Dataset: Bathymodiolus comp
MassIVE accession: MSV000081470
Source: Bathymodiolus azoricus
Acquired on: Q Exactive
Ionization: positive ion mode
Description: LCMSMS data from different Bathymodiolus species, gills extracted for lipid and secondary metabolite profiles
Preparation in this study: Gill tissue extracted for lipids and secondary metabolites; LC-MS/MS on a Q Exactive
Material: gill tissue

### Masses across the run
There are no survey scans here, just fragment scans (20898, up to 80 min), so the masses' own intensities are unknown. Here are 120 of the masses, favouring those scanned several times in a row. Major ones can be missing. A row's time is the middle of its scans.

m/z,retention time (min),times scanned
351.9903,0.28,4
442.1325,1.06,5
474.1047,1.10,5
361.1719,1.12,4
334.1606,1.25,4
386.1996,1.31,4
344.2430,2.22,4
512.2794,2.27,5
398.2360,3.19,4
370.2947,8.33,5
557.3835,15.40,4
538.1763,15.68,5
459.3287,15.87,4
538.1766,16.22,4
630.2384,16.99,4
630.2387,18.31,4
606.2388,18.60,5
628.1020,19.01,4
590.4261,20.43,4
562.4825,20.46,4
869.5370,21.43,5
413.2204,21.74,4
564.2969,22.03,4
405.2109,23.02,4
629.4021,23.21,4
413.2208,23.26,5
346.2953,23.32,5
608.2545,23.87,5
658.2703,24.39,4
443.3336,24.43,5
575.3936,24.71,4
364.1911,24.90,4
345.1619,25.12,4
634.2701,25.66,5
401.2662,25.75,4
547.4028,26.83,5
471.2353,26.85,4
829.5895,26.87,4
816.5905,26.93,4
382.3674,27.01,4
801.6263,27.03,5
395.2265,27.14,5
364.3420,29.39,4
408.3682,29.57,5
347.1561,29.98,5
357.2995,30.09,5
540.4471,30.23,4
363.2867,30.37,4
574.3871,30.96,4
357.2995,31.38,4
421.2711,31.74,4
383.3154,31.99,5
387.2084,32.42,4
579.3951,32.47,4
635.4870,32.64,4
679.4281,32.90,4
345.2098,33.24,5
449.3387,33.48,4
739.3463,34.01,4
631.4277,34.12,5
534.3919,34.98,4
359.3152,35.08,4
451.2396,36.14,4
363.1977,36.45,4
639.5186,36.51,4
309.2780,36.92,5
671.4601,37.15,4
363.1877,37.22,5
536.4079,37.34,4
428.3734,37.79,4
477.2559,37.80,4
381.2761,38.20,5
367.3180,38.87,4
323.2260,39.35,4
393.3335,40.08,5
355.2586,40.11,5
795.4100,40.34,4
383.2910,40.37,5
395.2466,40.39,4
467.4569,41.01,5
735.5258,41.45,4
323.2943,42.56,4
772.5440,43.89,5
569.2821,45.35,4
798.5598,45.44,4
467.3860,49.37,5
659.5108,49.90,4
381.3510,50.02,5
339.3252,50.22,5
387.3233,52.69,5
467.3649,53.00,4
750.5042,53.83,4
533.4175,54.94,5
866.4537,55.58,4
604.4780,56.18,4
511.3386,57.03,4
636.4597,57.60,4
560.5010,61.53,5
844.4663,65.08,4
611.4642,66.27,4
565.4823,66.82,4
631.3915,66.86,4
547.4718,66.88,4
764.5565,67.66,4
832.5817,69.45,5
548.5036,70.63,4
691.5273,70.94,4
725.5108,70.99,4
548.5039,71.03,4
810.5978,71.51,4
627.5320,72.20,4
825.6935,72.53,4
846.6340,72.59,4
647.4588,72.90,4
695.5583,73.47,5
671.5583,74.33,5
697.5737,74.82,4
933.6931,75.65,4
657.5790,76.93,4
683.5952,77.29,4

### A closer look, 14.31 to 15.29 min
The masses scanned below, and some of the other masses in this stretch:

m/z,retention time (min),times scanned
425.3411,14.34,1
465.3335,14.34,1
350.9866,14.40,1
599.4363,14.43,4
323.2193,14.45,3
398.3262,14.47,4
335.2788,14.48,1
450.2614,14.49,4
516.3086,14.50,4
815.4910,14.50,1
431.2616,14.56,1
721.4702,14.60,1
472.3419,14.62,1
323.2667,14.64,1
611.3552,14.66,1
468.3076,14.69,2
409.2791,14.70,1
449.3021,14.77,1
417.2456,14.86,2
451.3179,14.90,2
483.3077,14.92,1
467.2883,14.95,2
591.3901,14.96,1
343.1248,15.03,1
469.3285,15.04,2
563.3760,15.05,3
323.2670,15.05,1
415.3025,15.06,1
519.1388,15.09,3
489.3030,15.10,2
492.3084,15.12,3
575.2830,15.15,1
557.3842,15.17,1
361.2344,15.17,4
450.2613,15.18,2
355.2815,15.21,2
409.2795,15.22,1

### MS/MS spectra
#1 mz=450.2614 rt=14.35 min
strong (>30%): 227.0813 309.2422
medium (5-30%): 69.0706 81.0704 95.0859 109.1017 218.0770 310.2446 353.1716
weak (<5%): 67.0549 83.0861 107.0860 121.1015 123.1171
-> [M+H]+ of LPE 16:2, C21H40NO7P (rule-based lipid annotation).
Peaks: 67.0549 = C5H7+; 69.0706 = C5H9+; 81.0704 = C6H9+; 83.0861 = C6H11+; 95.0859 = C7H11+; 109.1017 = C8H13+; 121.1015 = C9H13+; 123.1171 = C9H15+; 309.2422 = C19H33O3+

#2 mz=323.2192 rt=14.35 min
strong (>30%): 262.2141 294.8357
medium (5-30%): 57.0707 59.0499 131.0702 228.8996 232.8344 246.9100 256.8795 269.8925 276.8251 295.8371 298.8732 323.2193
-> Low-mass fragments fit 59.0499 C3H7O+, 57.0707 C4H9+. Formula: undetermined. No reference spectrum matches.

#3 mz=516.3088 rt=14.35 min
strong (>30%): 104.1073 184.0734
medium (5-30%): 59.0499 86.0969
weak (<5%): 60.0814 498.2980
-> Fragments are those of a lysophosphatidylcholine. Mass fits LPC 18:4, C26H46NO7P, as [M+H]+. Double-bond position and branching are not determined.
Peaks: 59.0499 = C3H7O+; 86.0969 = C5H12N+; 104.1073 = C5H14NO+; 184.0734 = C5H15NO4P+

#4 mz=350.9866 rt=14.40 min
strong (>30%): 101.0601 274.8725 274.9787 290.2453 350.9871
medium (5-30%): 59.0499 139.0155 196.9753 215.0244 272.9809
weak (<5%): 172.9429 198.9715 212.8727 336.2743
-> Low-mass fragments fit 101.0601 C5H9O2+, 59.0499 C3H7O+. Formula: undetermined. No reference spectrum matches.

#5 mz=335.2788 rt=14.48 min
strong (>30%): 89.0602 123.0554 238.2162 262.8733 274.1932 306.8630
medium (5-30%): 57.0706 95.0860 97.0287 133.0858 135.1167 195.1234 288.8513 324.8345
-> Tentative composition C18H39O5+.

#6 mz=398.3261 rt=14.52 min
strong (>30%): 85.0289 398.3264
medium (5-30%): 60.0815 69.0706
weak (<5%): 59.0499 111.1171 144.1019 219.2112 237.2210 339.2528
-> Lipid: CAR 16:1 (C23H43NO4, [M+H]+). The chain is known only by its carbons and double bonds.
Peaks: 60.0815 = C3H10N+; 69.0706 = C5H9+; 85.0289 = C4H5O2+; 111.1171 = C8H15+; 339.2528 = C20H35O4+; 398.3264 = C23H44NO4+ (precursor)

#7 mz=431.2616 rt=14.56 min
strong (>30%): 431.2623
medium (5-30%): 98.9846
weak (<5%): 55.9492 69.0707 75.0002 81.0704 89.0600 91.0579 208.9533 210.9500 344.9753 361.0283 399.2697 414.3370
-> C20H40NaO8+; most likely C20H40O8 as [M+Na]+. No structure assigned. This ion alone may not settle the call. (p = 0.88).
Peaks: 81.0704 = C6H9+; 89.0600 = C4H9O2+; 431.2623 = C20H40NaO8+ (precursor)

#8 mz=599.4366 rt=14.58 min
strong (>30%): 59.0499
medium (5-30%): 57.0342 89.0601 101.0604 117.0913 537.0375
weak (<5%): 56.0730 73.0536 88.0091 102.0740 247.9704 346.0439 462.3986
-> Tentatively CC(O)COC(C)COC(C)COC(C)COC(C)COCC(C)OCC(C)OCC(C)OCC(C)OCC(C)O or a related isomer (C30H62O11, [M+H]+). (p = 0.52).
Peaks: 57.0342 = C3H5O+; 59.0499 = C3H7O+; 89.0601 = C4H9O2+; 101.0604 = C5H9O2+; 117.0913 = C6H13O2+

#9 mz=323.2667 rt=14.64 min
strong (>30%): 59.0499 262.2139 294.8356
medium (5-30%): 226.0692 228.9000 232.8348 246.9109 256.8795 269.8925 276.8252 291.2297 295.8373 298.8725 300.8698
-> Low-mass fragments fit 59.0499 C3H7O+. Formula: undetermined. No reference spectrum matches.

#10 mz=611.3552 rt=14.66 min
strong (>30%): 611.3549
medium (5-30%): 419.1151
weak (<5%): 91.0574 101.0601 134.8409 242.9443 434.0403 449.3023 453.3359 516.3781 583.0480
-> Tentative composition C34H52NaO8+.

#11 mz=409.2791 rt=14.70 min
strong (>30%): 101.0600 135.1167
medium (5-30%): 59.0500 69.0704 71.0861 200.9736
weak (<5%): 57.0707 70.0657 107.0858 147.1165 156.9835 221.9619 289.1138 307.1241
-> C20H41O8+; most likely C20H40O8 as [M+H]+. No structure assigned. This scan alone may not settle the call. (p = 0.89).
Peaks: 59.0500 = C3H7O+; 69.0704 = C5H9+; 71.0861 = C5H11+; 101.0600 = C5H9O2+; 135.1167 = C10H15+

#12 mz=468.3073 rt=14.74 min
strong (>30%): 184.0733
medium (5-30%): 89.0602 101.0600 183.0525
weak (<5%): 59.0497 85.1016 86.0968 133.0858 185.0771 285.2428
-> Composition C22H47NO7P+; not identified further. (p = 1.00).
Peaks: 86.0968 = C5H12N+; 89.0602 = C4H9O2+; 101.0600 = C5H9O2+; 184.0733 = C5H15NO4P+; 285.2428 = C17H33O3+

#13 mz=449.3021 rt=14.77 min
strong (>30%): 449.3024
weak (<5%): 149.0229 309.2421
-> Composition C28H42NaO3+; not identified further. This ion alone may not settle the call. (p = 0.97).
Peaks: 149.0229 = C8H5O3+; 449.3024 = C28H42NaO3+ (precursor)

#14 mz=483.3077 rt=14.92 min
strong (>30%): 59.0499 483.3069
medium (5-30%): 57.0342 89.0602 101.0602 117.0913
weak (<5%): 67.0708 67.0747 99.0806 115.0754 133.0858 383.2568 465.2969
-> Candidate ion formulas, none certain: C23H48O8P+ 0.70; C28H44NaO5+ 0.13; C25H43N2O7+ 0.12. The first would be C23H47O8P as [M+H]+. If C23H48O8P+: fragment formulas: 133.0858 C6H13O3+, 117.0913 C6H13O2+, 101.0602 C5H9O2+, 89.0602 C4H9O2+, 59.0499 C3H7O+, 57.0342 C3H5O+. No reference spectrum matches.

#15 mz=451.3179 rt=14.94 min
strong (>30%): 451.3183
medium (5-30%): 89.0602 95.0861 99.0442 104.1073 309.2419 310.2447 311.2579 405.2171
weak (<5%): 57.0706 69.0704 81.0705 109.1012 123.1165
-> Low-mass fragments fit 123.1165 C9H15+, 109.1012 C8H13+, 104.1073 C5H14NO+, 99.0442 C5H7O2+, 95.0861 C7H11+, 89.0602 C4H9O2+, 81.0705 C6H9+, 69.0704 C5H9+, 57.0706 C4H9+. Formula: undetermined. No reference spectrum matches.

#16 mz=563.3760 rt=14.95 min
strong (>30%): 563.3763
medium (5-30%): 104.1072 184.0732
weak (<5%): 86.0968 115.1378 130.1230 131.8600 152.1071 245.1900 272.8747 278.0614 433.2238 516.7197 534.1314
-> Low-mass fragments fit 152.1071 C9H14NO+, 130.1230 C7H16NO+, 104.1072 C5H14NO+, 86.0968 C5H12N+. Formula: undetermined. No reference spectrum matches.

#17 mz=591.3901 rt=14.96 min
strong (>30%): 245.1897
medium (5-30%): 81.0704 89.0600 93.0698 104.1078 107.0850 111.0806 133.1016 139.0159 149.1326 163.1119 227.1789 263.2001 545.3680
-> Low-mass fragments fit 163.1119 C11H15O+, 149.1326 C11H17+, 133.1016 C10H13+, 111.0806 C7H11O+, 104.1078 C5H14NO+, 93.0698 C7H9+, 89.0600 C4H9O2+, 81.0704 C6H9+. Formula: undetermined. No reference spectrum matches.

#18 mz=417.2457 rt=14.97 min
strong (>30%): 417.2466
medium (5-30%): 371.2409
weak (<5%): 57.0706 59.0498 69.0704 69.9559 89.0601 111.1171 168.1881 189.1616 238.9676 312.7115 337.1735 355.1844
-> Mass differences fit CH2O2 to 371.2409. Candidate ion formulas, none certain: C19H38NaO8+ 0.55; C25H37O3S+ 0.29. The first would be C19H38O8 as [M+Na]+. If C19H38NaO8+: fragment formulas: 371.2409 C18H36NaO6+, 111.1171 C8H15+, 89.0601 C4H9O2+, 69.0704 C5H9+, 59.0498 C3H7O+, 57.0706 C4H9+. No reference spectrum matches.

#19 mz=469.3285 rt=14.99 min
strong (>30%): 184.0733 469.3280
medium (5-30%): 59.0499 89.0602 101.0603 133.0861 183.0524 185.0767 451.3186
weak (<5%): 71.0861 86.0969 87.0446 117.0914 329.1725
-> Mass differences fit H2O to 451.3186. Low-mass fragments fit 133.0861 C6H13O3+, 101.0603 C5H9O2+, 89.0602 C4H9O2+, 87.0446 C4H7O2+, 86.0969 C5H12N+, 71.0861 C5H11+, 59.0499 C3H7O+. Formula: undetermined. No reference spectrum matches.

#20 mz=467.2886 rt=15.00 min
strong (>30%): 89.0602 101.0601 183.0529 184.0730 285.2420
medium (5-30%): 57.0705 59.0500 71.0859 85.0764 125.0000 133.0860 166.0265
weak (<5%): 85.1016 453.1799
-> Low-mass fragments fit 133.0860 C6H13O3+, 101.0601 C5H9O2+, 89.0602 C4H9O2+, 85.0764 C4H9N2+, 71.0859 C5H11+, 59.0500 C3H7O+, 57.0705 C4H9+. Formula: undetermined. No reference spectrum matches.

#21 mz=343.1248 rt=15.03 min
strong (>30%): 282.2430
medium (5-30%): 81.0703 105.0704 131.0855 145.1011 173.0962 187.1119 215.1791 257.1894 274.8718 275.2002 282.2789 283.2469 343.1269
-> Low-mass fragments fit 145.1011 C11H13+, 131.0855 C10H11+, 105.0704 C8H9+, 81.0703 C6H9+. Formula: undetermined. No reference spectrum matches.

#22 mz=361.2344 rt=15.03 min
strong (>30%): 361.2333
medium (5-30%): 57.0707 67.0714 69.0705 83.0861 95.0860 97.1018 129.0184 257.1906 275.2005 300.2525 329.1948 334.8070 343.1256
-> Low-mass fragments fit 97.1018 C7H13+, 95.0860 C7H11+, 83.0861 C6H11+, 69.0705 C5H9+, 57.0707 C4H9+. Formula: undetermined. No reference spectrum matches.

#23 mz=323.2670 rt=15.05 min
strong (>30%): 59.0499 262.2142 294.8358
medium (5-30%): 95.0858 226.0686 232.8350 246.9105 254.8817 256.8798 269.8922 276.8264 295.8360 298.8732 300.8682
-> Low-mass fragments fit 95.0858 C7H11+, 59.0499 C3H7O+. Formula: undetermined. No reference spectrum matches.

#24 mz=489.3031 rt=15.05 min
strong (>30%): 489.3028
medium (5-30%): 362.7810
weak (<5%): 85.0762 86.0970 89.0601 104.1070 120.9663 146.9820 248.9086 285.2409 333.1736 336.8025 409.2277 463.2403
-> Low-mass fragments fit 104.1070 C5H14NO+, 89.0601 C4H9O2+, 86.0970 C5H12N+, 85.0762 C4H9N2+. Formula: undetermined. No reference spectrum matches.

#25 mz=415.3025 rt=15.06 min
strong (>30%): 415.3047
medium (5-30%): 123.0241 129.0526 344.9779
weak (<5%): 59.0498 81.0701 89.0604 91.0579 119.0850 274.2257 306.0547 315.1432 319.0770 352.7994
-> Low-mass fragments fit 89.0604 C4H9O2+, 81.0701 C6H9+, 59.0498 C3H7O+. Formula: undetermined. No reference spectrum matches.

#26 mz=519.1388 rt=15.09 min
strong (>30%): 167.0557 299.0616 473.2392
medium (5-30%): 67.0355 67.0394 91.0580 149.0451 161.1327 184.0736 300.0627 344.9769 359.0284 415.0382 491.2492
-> Likely siloxane background ion. (p = 0.95)

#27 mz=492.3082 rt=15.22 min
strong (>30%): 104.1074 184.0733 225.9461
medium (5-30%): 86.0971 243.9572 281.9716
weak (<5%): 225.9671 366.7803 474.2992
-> lysophosphatidylcholine; LPC 16:2; C24H46NO7P; [M+H]+. The chain is known only by its carbons and double bonds.
Peaks: 86.0971 = C5H12N+; 104.1074 = C5H14NO+; 184.0733 = C5H15NO4P+

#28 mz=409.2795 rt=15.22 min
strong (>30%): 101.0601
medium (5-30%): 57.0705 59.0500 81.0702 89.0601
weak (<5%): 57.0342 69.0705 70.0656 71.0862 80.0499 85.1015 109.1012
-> C20H41O8+; most likely C20H40O8 as [M+H]+. No structure assigned. (p = 0.72).
Chance of each structure for C20H40O8 [M+H]+: CC(=O)OCC(C)OCC(C)OCC(C)OCC(C)OCC(C)OCC(C)O (in silico) 0.05; CC(=O)OC(C)COC(C)COC(C)COC(C)COC(C)COC(C)CO (in silico) 0.05; not listed 0.90
Peaks: 57.0705 = C4H9+; 59.0500 = C3H7O+; 81.0702 = C6H9+; 89.0601 = C4H9O2+; 101.0601 = C5H9O2+

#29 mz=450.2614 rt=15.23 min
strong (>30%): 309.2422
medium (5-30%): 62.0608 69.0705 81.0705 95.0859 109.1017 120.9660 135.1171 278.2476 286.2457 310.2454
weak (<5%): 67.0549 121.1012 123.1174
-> Level 3: LPE 16:2 | C21H40NO7P | [M+H]+.
Peaks: 62.0608 = C2H8NO+; 67.0549 = C5H7+; 69.0705 = C5H9+; 81.0705 = C6H9+; 95.0859 = C7H11+; 109.1017 = C8H13+; 121.1012 = C9H13+; 123.1174 = C9H15+; 135.1171 = C10H15+; 278.2476 = C18H32NO+; 309.2422 = C19H33O3+

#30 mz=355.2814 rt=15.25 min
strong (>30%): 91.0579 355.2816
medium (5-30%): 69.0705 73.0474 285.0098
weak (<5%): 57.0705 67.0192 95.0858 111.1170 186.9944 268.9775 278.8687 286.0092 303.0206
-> Low-mass fragments fit 111.1170 C8H15+, 95.0858 C7H11+, 69.0705 C5H9+, 57.0705 C4H9+. Formula: undetermined. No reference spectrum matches.

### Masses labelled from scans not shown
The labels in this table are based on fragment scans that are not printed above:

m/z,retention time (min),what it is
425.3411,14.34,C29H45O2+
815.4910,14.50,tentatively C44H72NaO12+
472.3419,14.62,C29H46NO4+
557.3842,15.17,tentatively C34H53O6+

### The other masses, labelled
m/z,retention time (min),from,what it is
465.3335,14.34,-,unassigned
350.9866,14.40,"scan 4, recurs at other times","unassigned (perhaps background, or a peak's tail)"
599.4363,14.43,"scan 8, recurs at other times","tentatively CC(O)COC(C)COC(C)COC(C)COC(C)COCC(C)OCC(C)OCC(C)OCC(C)OCC(C)O or an isomer, C30H62O11 [M+H]+, usually a lab contaminant (perhaps background, or a peak's tail)"
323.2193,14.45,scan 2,unassigned
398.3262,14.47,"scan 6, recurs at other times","CAR 16:1, C23H43NO4 [M+H]+ (perhaps background, or a peak's tail)"
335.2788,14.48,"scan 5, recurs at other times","tentatively C18H39O5+ (perhaps background, or a peak's tail)"
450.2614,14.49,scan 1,"LPE 16:2, C21H40NO7P [M+H]+"
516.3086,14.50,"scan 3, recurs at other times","LPC 18:4, C26H46NO7P [M+H]+ (perhaps background, or a peak's tail)"
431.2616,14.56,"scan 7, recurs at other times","probably C20H40O8 [M+Na]+ (perhaps background, or a peak's tail)"
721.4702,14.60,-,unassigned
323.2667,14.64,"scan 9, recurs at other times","unassigned (perhaps background, or a peak's tail)"
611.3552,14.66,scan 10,tentatively C34H52NaO8+
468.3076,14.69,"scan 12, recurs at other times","C22H47NO7P+ (perhaps background, or a peak's tail)"
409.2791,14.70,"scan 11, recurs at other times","probably C20H40O8 [M+H]+ (perhaps background, or a peak's tail)"
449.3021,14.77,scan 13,probably C28H42NaO3+
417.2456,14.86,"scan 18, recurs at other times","unassigned (perhaps background, or a peak's tail)"
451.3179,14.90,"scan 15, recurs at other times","unassigned (perhaps background, or a peak's tail)"
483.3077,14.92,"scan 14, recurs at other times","unassigned (perhaps background, or a peak's tail)"
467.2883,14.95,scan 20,unassigned
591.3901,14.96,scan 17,unassigned
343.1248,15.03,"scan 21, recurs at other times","unassigned (perhaps background, or a peak's tail)"
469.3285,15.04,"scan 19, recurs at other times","unassigned (perhaps background, or a peak's tail)"
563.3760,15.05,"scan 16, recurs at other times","unassigned (perhaps background, or a peak's tail)"
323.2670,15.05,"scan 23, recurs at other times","unassigned (perhaps background, or a peak's tail)"
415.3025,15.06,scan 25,unassigned
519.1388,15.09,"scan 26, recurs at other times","probably a siloxane background ion (perhaps background, or a peak's tail)"
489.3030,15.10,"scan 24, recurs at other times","unassigned (perhaps background, or a peak's tail)"
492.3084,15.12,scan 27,"LPC 16:2, C24H46NO7P [M+H]+"
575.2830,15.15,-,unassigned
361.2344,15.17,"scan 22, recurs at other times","unassigned (perhaps background, or a peak's tail)"
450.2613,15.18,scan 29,"LPE 16:2, C21H40NO7P [M+H]+"
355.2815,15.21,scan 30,unassigned
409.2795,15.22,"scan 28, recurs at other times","probably C20H40O8 [M+H]+ (perhaps background, or a peak's tail)"